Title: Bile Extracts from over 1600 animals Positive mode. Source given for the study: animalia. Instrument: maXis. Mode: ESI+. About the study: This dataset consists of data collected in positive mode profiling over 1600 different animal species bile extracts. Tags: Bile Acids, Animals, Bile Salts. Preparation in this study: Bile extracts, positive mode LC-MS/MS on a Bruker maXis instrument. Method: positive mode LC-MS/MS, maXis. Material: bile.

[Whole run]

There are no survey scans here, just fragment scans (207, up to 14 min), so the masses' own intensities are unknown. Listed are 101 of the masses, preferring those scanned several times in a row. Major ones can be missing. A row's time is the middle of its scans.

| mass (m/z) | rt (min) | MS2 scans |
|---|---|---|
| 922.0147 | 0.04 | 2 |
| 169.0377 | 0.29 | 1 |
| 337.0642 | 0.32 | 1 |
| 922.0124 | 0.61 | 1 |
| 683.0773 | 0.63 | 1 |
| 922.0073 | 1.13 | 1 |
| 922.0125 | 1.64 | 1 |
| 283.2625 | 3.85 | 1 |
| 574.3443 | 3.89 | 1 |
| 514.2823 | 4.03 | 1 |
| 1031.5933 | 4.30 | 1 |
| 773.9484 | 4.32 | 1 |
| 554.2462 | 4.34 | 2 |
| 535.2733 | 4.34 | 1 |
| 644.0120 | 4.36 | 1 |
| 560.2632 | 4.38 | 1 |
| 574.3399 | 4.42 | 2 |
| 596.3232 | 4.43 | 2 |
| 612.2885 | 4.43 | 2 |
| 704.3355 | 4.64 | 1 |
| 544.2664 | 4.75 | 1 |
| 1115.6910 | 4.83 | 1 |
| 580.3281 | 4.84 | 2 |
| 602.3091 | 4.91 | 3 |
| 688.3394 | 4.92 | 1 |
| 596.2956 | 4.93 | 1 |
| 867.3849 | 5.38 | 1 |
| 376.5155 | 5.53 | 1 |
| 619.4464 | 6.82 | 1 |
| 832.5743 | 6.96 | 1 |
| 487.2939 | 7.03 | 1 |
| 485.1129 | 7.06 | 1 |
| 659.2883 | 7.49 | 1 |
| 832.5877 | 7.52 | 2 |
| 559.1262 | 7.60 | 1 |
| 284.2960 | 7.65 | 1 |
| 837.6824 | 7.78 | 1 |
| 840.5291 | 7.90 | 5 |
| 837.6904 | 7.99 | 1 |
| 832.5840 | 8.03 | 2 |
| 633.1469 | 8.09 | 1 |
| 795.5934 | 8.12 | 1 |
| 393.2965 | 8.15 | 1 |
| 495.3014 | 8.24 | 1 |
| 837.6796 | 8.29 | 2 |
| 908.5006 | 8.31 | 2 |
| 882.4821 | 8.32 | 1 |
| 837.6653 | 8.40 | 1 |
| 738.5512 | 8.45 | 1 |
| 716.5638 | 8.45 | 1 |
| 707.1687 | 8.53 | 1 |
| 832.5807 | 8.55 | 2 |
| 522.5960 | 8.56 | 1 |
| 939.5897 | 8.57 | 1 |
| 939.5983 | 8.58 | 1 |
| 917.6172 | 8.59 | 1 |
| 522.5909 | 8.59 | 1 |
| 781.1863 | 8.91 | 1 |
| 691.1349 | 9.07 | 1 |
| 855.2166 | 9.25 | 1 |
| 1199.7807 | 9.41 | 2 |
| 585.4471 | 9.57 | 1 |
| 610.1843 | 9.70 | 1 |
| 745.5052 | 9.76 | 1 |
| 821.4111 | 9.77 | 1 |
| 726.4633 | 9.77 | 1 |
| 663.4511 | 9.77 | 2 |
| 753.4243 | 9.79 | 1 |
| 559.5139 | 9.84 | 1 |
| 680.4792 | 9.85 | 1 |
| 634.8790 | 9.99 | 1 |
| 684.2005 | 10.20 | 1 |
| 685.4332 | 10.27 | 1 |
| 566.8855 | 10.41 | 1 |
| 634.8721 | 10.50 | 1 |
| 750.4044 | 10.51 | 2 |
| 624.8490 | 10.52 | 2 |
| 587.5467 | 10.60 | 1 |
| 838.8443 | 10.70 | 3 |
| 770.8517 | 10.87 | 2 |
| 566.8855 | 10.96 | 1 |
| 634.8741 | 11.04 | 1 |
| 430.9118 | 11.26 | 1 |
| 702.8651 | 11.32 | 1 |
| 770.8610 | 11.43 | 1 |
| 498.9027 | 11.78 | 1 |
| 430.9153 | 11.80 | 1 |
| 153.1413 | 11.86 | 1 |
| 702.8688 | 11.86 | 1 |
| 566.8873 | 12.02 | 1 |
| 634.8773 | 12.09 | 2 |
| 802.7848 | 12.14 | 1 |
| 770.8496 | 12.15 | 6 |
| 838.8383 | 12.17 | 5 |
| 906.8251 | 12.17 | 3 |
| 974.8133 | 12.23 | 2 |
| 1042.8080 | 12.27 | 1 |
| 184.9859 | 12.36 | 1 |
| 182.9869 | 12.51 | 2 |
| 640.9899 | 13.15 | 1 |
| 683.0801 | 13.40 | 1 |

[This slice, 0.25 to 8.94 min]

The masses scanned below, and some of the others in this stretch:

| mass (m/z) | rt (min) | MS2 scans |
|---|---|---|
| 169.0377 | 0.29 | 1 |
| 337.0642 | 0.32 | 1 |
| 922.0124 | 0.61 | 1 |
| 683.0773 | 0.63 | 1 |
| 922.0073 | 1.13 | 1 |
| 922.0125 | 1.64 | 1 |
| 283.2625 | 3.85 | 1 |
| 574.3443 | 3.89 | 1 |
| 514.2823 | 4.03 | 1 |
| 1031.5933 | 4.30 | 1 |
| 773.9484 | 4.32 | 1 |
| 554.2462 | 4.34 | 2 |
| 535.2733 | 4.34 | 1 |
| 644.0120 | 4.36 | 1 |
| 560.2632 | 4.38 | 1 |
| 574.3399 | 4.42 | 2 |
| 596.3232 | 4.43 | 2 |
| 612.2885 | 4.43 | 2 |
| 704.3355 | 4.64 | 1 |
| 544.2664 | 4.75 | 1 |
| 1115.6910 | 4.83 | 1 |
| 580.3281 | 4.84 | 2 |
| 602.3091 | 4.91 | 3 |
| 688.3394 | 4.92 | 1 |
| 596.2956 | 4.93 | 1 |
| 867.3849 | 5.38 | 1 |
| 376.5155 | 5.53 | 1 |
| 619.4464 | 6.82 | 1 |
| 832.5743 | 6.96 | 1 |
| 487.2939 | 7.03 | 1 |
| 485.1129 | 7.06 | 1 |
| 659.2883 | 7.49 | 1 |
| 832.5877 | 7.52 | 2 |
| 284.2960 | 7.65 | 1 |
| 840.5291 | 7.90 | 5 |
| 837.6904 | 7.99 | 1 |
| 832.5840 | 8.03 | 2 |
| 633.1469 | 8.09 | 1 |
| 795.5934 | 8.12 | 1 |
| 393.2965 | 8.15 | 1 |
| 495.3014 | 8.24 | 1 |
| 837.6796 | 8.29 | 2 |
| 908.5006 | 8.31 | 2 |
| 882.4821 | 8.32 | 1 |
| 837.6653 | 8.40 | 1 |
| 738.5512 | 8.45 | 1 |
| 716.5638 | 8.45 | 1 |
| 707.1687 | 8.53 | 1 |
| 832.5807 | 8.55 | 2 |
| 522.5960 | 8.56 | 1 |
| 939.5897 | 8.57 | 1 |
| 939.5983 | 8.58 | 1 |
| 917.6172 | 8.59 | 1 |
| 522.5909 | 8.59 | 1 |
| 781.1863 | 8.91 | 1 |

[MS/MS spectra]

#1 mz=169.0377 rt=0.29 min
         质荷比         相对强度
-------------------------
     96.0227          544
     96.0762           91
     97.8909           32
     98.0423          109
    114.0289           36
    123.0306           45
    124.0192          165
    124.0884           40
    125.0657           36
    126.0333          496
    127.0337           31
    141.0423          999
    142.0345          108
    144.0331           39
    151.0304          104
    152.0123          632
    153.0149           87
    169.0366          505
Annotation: Tentative composition C5H5N4O3+.

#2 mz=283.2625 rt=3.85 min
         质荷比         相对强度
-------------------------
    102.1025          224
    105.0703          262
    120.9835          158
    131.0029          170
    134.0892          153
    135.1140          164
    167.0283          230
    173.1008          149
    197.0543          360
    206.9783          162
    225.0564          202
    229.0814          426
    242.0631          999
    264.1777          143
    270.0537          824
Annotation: Fragments with one fitting formula: 102.1025 C4H12N3+. No formula scored well. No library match.

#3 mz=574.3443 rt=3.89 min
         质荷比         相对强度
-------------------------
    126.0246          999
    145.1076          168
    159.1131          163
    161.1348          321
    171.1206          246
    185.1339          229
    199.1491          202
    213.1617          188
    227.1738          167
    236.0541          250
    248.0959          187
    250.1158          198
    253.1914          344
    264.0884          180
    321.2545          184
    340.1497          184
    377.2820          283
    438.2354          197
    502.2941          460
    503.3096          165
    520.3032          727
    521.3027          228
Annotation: Composition C29H52NO8S+; not identified further. Estimated probability 1.00.
Peak formulas, by exact mass:
  m/z 161.1348 C9H21S+
  m/z 171.1206 C10H19S+
  m/z 199.1491 C15H19+
  m/z 213.1617 C16H21+
  m/z 248.0959 C10H18NO4S+
  m/z 377.2820 C27H37O+

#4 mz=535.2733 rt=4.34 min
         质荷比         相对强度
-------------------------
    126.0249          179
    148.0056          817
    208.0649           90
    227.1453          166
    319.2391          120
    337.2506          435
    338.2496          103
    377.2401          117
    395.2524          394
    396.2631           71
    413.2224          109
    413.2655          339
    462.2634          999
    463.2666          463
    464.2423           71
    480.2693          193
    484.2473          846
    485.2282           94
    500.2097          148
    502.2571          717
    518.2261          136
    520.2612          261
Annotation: Tentative composition C27H44NaO7S+. This ion alone may not settle the call. Estimated probability 0.71.
Peak formulas, by exact mass:
  m/z 395.2524 C24H36NaO3+

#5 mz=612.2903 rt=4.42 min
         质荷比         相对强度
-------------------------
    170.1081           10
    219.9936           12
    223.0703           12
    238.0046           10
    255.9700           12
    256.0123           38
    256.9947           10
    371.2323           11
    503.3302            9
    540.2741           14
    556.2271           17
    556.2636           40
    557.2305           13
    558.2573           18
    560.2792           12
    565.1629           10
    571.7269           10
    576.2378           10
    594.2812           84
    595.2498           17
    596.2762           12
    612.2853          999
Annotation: Precursor loses H2O to 594.2812, 3 H2O to 558.2573, C4H8 to 556.2271. Ranked ion formulas (unconfirmed): C30H47NO10P+, score 0.66; C32H42N3O9+, score 0.18. The first would be C30H46NO10P as [M+H]+. If C30H47NO10P+: fragment formulas: 594.2812 C30H45NO9P+, 558.2573 C30H41NO7P+, 556.2636 C27H43NO9P+, 556.2271 C26H39NO10P+, 540.2741 C27H43NO8P+, 371.2323 C20H36O4P+. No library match.

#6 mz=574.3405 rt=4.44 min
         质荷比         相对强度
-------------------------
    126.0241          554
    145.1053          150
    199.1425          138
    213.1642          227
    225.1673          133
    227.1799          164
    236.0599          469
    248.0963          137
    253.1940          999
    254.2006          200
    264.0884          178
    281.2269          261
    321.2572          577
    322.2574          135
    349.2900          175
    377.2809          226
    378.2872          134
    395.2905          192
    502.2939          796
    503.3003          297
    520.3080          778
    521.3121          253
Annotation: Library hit: C1(C(C)CCC(O)C(C)C(=O)NCCS(=O)(=O)O)CCC2C3C(O)CC4CC(O)CCC4(C)C3CC(O)C12C; C29H51NO8S; [M+H]+.
Peak formulas, by exact mass:
  m/z 145.1053 C8H17S+
  m/z 213.1642 C16H21+
  m/z 225.1673 C14H25S+
  m/z 227.1799 C17H23+
  m/z 236.0599 C8H14NO5S+
  m/z 248.0963 C10H18NO4S+
  m/z 253.1940 C19H25+
  m/z 377.2809 C27H37O+
  m/z 378.2872 C19H40NO6+
  m/z 395.2905 C27H39O2+
  m/z 503.3003 C26H47O7S+ loss of C3H5NO
  m/z 520.3080 C29H46NO5S+ loss of 3 H2O

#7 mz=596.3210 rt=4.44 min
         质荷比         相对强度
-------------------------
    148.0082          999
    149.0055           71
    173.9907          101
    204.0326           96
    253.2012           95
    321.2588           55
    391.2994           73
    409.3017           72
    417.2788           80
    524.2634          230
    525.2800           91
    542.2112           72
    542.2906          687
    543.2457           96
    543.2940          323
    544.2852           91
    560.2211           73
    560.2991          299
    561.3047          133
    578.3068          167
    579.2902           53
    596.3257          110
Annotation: Elutes with scan 6, and the two masses fit one molecule, C29H51NO8S, as [M+H]+ there and [M+Na]+ here. The ion is then C29H51NNaO8S+.
Candidates for C29H51NO8S [M+Na]+, with the chance of each:
  0.10 CC(CCC(O)C(C)C(=O)NCCS(=O)(=O)O)C1CCC2C3C(O)CC4CC(O)CCC4(C)C3CC(O)C12C
  0.90 something else
Peak formulas, by exact mass:
  m/z 204.0326 C7H10NO4S+
  m/z 525.2800 C26H46NaO7S+ loss of C3H5NO
  m/z 544.2852 C25H47NNaO8S+ loss of C4H4
  m/z 578.3068 C29H49NNaO7S+ loss of H2O
  m/z 579.2902 C29H48NaO8S+ loss of NH3
  m/z 596.3257 C29H51NNaO8S+ (precursor)

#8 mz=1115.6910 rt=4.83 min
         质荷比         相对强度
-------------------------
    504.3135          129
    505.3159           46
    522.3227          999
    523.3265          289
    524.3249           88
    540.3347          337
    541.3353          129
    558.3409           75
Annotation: Composition C58H103N2O14S2+; not identified further. Much of the strong signal is not assigned to this ion.

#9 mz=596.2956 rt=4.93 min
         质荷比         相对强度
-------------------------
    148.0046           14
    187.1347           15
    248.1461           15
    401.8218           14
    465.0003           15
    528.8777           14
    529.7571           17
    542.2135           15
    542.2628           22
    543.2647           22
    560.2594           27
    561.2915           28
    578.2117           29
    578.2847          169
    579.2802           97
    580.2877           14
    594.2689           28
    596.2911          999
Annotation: Precursor loses H2O to 578.2847, 3 H2O to 542.2628. No formula scored well. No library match.

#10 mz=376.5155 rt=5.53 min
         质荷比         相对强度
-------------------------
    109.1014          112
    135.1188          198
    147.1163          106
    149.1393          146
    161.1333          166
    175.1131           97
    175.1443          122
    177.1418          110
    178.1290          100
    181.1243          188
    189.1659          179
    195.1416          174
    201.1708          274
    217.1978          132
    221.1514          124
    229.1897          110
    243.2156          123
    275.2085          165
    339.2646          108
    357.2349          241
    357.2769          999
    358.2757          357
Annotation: Fragments with one fitting formula: 149.1393 C5H17N4O+, 109.1014 C8H13+. No formula scored well. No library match.

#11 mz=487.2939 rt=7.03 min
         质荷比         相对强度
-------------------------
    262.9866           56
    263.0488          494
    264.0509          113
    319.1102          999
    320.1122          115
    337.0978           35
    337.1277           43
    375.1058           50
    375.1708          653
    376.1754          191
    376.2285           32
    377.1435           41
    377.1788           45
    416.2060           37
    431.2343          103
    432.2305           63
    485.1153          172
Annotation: [M+H]+ of C29H43O4P; best candidate, uncertain: CC(C)(C)c1cc2c(c(C(C)(C)C)c1)OP(=O)(O)Oc1c(cc(C(C)(C)C)cc1C(C)(C)C)C2. Estimated probability 0.58. Class: Organic phosphoric acids and derivatives.
Candidates for C29H43O4P [M+H]+, with the chance of each:
  0.58 CC(C)(C)c1cc2c(c(C(C)(C)C)c1)OP(=O)(O)Oc1c(cc(C(C)(C)C)cc1C(C)(C)C)C2
  0.42 something else
Peak formulas, by exact mass:
  m/z 319.1102 C17H20O4P+
  m/z 375.1708 C21H28O4P+
  m/z 431.2343 C25H36O4P+ loss of C4H8

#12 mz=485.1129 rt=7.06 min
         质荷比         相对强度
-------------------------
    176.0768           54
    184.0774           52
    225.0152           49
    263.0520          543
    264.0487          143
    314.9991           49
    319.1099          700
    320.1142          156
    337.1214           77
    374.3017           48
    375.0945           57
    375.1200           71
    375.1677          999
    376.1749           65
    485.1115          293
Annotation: Tentative composition C23H21F3N2NaO3S+. This ion alone may not settle the call. Estimated probability 0.86.

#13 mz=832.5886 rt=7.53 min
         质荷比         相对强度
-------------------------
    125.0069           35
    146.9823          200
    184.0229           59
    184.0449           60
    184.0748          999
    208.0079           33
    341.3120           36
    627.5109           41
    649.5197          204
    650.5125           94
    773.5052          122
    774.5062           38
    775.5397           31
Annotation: Tentative composition C46H84NNaO8P+. Estimated probability 0.61.
Peak formulas, by exact mass:
  m/z 146.9823 C2H5NaO4P+
  m/z 773.5052 C43H75NaO8P+ loss of C3H9N

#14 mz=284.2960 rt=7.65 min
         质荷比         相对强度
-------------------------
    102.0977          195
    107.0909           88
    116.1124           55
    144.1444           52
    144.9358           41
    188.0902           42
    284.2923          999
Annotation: Tentative composition C18H38NO+. A better scan would help confirm this.

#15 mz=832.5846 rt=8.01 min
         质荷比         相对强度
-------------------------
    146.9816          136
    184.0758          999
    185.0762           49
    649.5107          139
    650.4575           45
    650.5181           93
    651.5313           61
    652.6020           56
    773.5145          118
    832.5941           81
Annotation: Tentative composition C46H84NNaO8P+. Estimated probability 0.61. Class: Glycerophospholipids.
Peak formulas, by exact mass:
  m/z 146.9816 C2H5NaO4P+
  m/z 184.0758 C12H10NO+
  m/z 773.5145 C43H75NaO8P+ loss of C3H9N

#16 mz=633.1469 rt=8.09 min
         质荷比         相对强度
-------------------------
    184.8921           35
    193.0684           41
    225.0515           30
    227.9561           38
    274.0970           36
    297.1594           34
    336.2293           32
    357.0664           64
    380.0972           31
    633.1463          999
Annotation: Reads as siloxane background ion. A better scan would help confirm this. Estimated probability 0.93.

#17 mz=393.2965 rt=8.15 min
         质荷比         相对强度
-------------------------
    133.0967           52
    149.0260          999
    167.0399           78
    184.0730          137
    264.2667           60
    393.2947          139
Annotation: Tentative composition C22H42NaO4+. A better scan would help confirm this. Much of the strong signal is not assigned to this ion.

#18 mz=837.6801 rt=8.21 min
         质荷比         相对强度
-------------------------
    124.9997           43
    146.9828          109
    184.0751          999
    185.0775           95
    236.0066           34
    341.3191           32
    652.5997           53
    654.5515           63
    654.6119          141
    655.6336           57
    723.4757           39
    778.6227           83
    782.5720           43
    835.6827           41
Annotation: C49H94N2O6P+; most likely C49H93N2O6P as [M+H]+. No structure assigned. Estimated probability 0.76.
Peak formulas, by exact mass:
  m/z 124.9997 C2H6O4P+
  m/z 146.9828 C4H4O4P+
  m/z 184.0751 C12H10NO+
  m/z 652.5997 C44H78NO2+

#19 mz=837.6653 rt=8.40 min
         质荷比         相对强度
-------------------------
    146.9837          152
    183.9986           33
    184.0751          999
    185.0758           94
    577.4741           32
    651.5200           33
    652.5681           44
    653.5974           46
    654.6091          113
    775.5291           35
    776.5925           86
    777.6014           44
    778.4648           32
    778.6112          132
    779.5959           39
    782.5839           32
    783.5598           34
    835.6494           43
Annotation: Tentative composition C47H93N2NaO6P+. What was isolated is the M+2 isotope of that ion. Estimated probability 0.52.

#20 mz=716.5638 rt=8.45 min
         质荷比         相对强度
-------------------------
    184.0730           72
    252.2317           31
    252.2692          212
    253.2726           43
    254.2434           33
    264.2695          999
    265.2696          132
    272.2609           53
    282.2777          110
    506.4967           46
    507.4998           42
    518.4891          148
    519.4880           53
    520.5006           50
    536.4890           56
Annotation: Tentatively the lipid HexCer 34:1;O3 (C40H77NO9, [M+H]+). Estimated probability 0.70.
Peak formulas, by exact mass:
  m/z 252.2692 C17H34N+
  m/z 264.2695 C18H34N+
  m/z 282.2777 C18H36NO+
  m/z 506.4967 C33H64NO2+
  m/z 518.4891 C34H64NO2+
  m/z 519.4880 C38H63+

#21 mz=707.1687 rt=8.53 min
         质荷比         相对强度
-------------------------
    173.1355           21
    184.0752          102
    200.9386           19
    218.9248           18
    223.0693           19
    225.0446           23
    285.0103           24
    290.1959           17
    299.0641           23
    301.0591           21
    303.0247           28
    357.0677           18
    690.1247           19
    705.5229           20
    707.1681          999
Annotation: Reads as siloxane background ion. A better scan would help confirm this. Estimated probability 0.93.

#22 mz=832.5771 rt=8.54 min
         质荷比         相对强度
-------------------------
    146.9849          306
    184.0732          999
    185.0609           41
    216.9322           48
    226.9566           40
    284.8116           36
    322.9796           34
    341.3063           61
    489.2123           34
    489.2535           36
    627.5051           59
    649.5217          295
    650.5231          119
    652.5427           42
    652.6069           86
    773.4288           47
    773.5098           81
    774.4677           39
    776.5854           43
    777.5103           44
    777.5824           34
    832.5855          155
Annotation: Tentatively the lipid PC 40:7 (C48H82NO8P, [M+H]+). Estimated probability 0.56.
Peak formulas, by exact mass:
  m/z 146.9849 C4H4O4P+
  m/z 184.0732 C5H15NO4P+
  m/z 185.0609 C12H9O2+
  m/z 341.3063 C21H41O3+
  m/z 773.5098 C45H74O8P+ loss of C3H9N
  m/z 832.5855 C48H83NO8P+ (precursor)

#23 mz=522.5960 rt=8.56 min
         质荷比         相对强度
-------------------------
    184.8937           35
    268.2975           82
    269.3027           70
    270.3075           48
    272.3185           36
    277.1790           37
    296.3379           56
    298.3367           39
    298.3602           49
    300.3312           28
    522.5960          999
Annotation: Tentative composition C36H76N+.

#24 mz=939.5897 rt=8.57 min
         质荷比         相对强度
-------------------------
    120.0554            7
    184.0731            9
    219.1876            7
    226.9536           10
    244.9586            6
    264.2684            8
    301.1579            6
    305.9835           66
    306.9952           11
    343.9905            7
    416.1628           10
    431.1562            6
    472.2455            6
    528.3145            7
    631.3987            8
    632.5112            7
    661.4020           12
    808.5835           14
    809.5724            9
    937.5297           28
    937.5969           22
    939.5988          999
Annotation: Tentatively the lipid PI 40:3 (C49H89O13P, [M+Na]+). A better scan would help confirm this. Estimated probability 0.69.

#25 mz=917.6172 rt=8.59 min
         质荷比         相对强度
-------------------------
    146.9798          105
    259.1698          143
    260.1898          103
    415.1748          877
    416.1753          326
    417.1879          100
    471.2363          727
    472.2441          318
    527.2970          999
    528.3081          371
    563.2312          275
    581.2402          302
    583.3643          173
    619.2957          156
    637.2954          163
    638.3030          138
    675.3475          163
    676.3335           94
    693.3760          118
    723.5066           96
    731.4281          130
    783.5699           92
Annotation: [M+H]+ of C56H84O10; best candidate, uncertain: CC(C)(C)c1cc(CCC(=O)OCC(CO)(COC(=O)CCc2cc(C(C)(C)C)c(O)c(C(C)(C)C)c2)COC(=O)CCc2cc(C(C)(C)C)c(O)c(C(C)(C)C)c2)cc(C(C)(C)C)c1O. A better scan would help confirm this. Estimated probability 0.67.
Candidates for C56H84O10 [M+H]+, with the chance of each:
  0.67 CC(C)(C)c1cc(CCC(=O)OCC(CO)(COC(=O)CCc2cc(C(C)(C)C)c(O)c(C(C)(C)C)c2)COC(=O)CCc2cc(C(C)(C)C)c(O)c(C(C)(C)C)c2)cc(C(C)(C)C)c1O
  0.33 something else
Peak formulas, by exact mass:
  m/z 259.1698 C17H23O2+
  m/z 415.1748 C23H27O7+
  m/z 471.2363 C27H35O7+
  m/z 527.2970 C31H43O7+
  m/z 563.2312 C32H35O9+
  m/z 581.2402 C32H37O10+
  m/z 583.3643 C35H51O7+
  m/z 637.2954 C36H45O10+
  m/z 675.3475 C40H51O9+
  m/z 723.5066 C41H71O10+

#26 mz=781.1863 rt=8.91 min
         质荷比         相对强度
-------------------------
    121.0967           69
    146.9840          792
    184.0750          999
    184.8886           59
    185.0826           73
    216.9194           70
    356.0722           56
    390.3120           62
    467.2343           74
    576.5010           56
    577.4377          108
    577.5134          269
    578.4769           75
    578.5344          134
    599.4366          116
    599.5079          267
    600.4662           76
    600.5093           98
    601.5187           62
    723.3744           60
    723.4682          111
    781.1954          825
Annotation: Reads as siloxane background ion. A better scan would help confirm this. Estimated probability 0.93.

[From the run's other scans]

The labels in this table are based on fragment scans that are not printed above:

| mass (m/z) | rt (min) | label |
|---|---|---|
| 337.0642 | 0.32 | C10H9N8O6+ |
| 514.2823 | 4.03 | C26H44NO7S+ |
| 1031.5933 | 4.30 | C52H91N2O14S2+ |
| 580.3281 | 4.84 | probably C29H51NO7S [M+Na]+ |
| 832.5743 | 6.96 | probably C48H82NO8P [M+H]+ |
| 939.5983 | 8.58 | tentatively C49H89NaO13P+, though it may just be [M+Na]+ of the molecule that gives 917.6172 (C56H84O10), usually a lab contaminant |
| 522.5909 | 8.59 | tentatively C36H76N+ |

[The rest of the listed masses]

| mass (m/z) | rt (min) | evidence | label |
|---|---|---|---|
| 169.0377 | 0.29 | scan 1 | tentatively C5H5N4O3+ |
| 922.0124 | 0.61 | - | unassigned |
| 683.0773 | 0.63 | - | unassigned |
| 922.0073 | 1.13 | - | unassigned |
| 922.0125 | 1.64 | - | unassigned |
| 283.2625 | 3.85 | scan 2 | unassigned |
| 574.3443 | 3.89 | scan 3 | C29H52NO8S+ |
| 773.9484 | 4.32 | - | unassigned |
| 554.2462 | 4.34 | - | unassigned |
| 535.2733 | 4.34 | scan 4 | tentatively C27H44NaO7S+ |
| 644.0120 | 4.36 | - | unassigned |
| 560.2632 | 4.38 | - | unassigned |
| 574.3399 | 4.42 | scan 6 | putatively CC(CCC(O)C(C)C(=O)NCCS(=O)(=O)O)C1CCC2C3C(O)CC4CC(O)CCC4(C)C3CC(O)C12C, C29H51NO8S [M+H]+ |
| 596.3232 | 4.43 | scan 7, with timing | probably [M+Na]+ of the molecule that gives 574.3399 (C29H51NO8S) |
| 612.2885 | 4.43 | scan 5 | unassigned |
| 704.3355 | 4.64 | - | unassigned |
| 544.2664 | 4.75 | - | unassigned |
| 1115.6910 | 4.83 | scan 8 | probably C58H103N2O14S2+ (the spectrum may be mixed) |
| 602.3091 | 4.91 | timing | probably [M+2Na-H]+ of the molecule that gives 580.3281 (C29H51NO7S) |
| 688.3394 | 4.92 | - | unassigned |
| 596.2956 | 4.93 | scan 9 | unassigned |
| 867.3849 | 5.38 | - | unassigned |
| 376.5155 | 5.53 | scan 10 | unassigned |
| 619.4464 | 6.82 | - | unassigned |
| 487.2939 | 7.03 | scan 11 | tentatively CC(C)(C)c1cc2c(c(C(C)(C)C)c1)OP(=O)(O)Oc1c(cc(C(C)(C)C)cc1C(C)(C)C)C2, C29H43O4P [M+H]+, usually a lab contaminant |
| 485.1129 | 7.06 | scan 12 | tentatively C23H21F3N2NaO3S+ |
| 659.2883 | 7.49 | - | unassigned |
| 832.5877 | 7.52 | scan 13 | tentatively C46H84NNaO8P+ |
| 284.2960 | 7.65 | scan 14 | tentatively C18H38NO+ |
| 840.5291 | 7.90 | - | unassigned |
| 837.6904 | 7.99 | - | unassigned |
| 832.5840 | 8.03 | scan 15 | tentatively C46H84NNaO8P+ |
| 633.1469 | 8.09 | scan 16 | probably a siloxane background ion |
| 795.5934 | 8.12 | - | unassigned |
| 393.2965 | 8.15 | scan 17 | tentatively C22H42NaO4+ (the spectrum may be mixed) |
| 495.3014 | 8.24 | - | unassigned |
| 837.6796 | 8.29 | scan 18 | probably C49H93N2O6P [M+H]+ |
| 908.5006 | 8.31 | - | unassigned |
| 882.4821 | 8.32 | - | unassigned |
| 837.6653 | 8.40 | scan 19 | perhaps an isotope peak of C47H93N2NaO6P+ |
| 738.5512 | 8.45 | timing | probably [M+Na]+ of the molecule that gives 716.5638 (tentatively HexCer 34:1;O3) |
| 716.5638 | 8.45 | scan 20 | tentatively HexCer 34:1;O3, C40H77NO9 [M+H]+ |
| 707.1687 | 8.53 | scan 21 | probably a siloxane background ion |
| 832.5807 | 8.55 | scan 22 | tentatively PC 40:7, C48H82NO8P [M+H]+ |
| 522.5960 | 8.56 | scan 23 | tentatively C36H76N+ |
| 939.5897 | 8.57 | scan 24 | tentatively PI 40:3, C49H89O13P [M+Na]+ |
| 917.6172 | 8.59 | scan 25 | tentatively CC(C)(C)c1cc(CCC(=O)OCC(CO)(COC(=O)CCc2cc(C(C)(C)C)c(O)c(C(C)(C)C)c2)COC(=O)CCc2cc(C(C)(C)C)c(O)c(C(C)(C)C)c2)cc(C(C)(C)C)c1O, C56H84O10 [M+H]+, usually a lab contaminant |
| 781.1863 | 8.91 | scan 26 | probably a siloxane background ion |

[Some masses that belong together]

- At 4.42 min, 2 masses probably come from one molecule, putatively CC(CCC(O)C(C)C(=O)NCCS(=O)(=O)O)C1CCC2C3C(O)CC4CC(O)CCC4(C)C3CC(O)C12C (C29H51NO8S): 574.3399 [M+H]+ and 596.3232 [M+Na]+.
- At 4.84 min, 2 masses probably come from one molecule, C29H51NO7S: 580.3281 [M+Na]+ and 602.3091 [M+2Na-H]+.
- At 8.45 min, 2 masses probably come from one molecule, tentatively HexCer 34:1;O3 (C40H77NO9): 716.5638 [M+H]+ and 738.5512 [M+Na]+.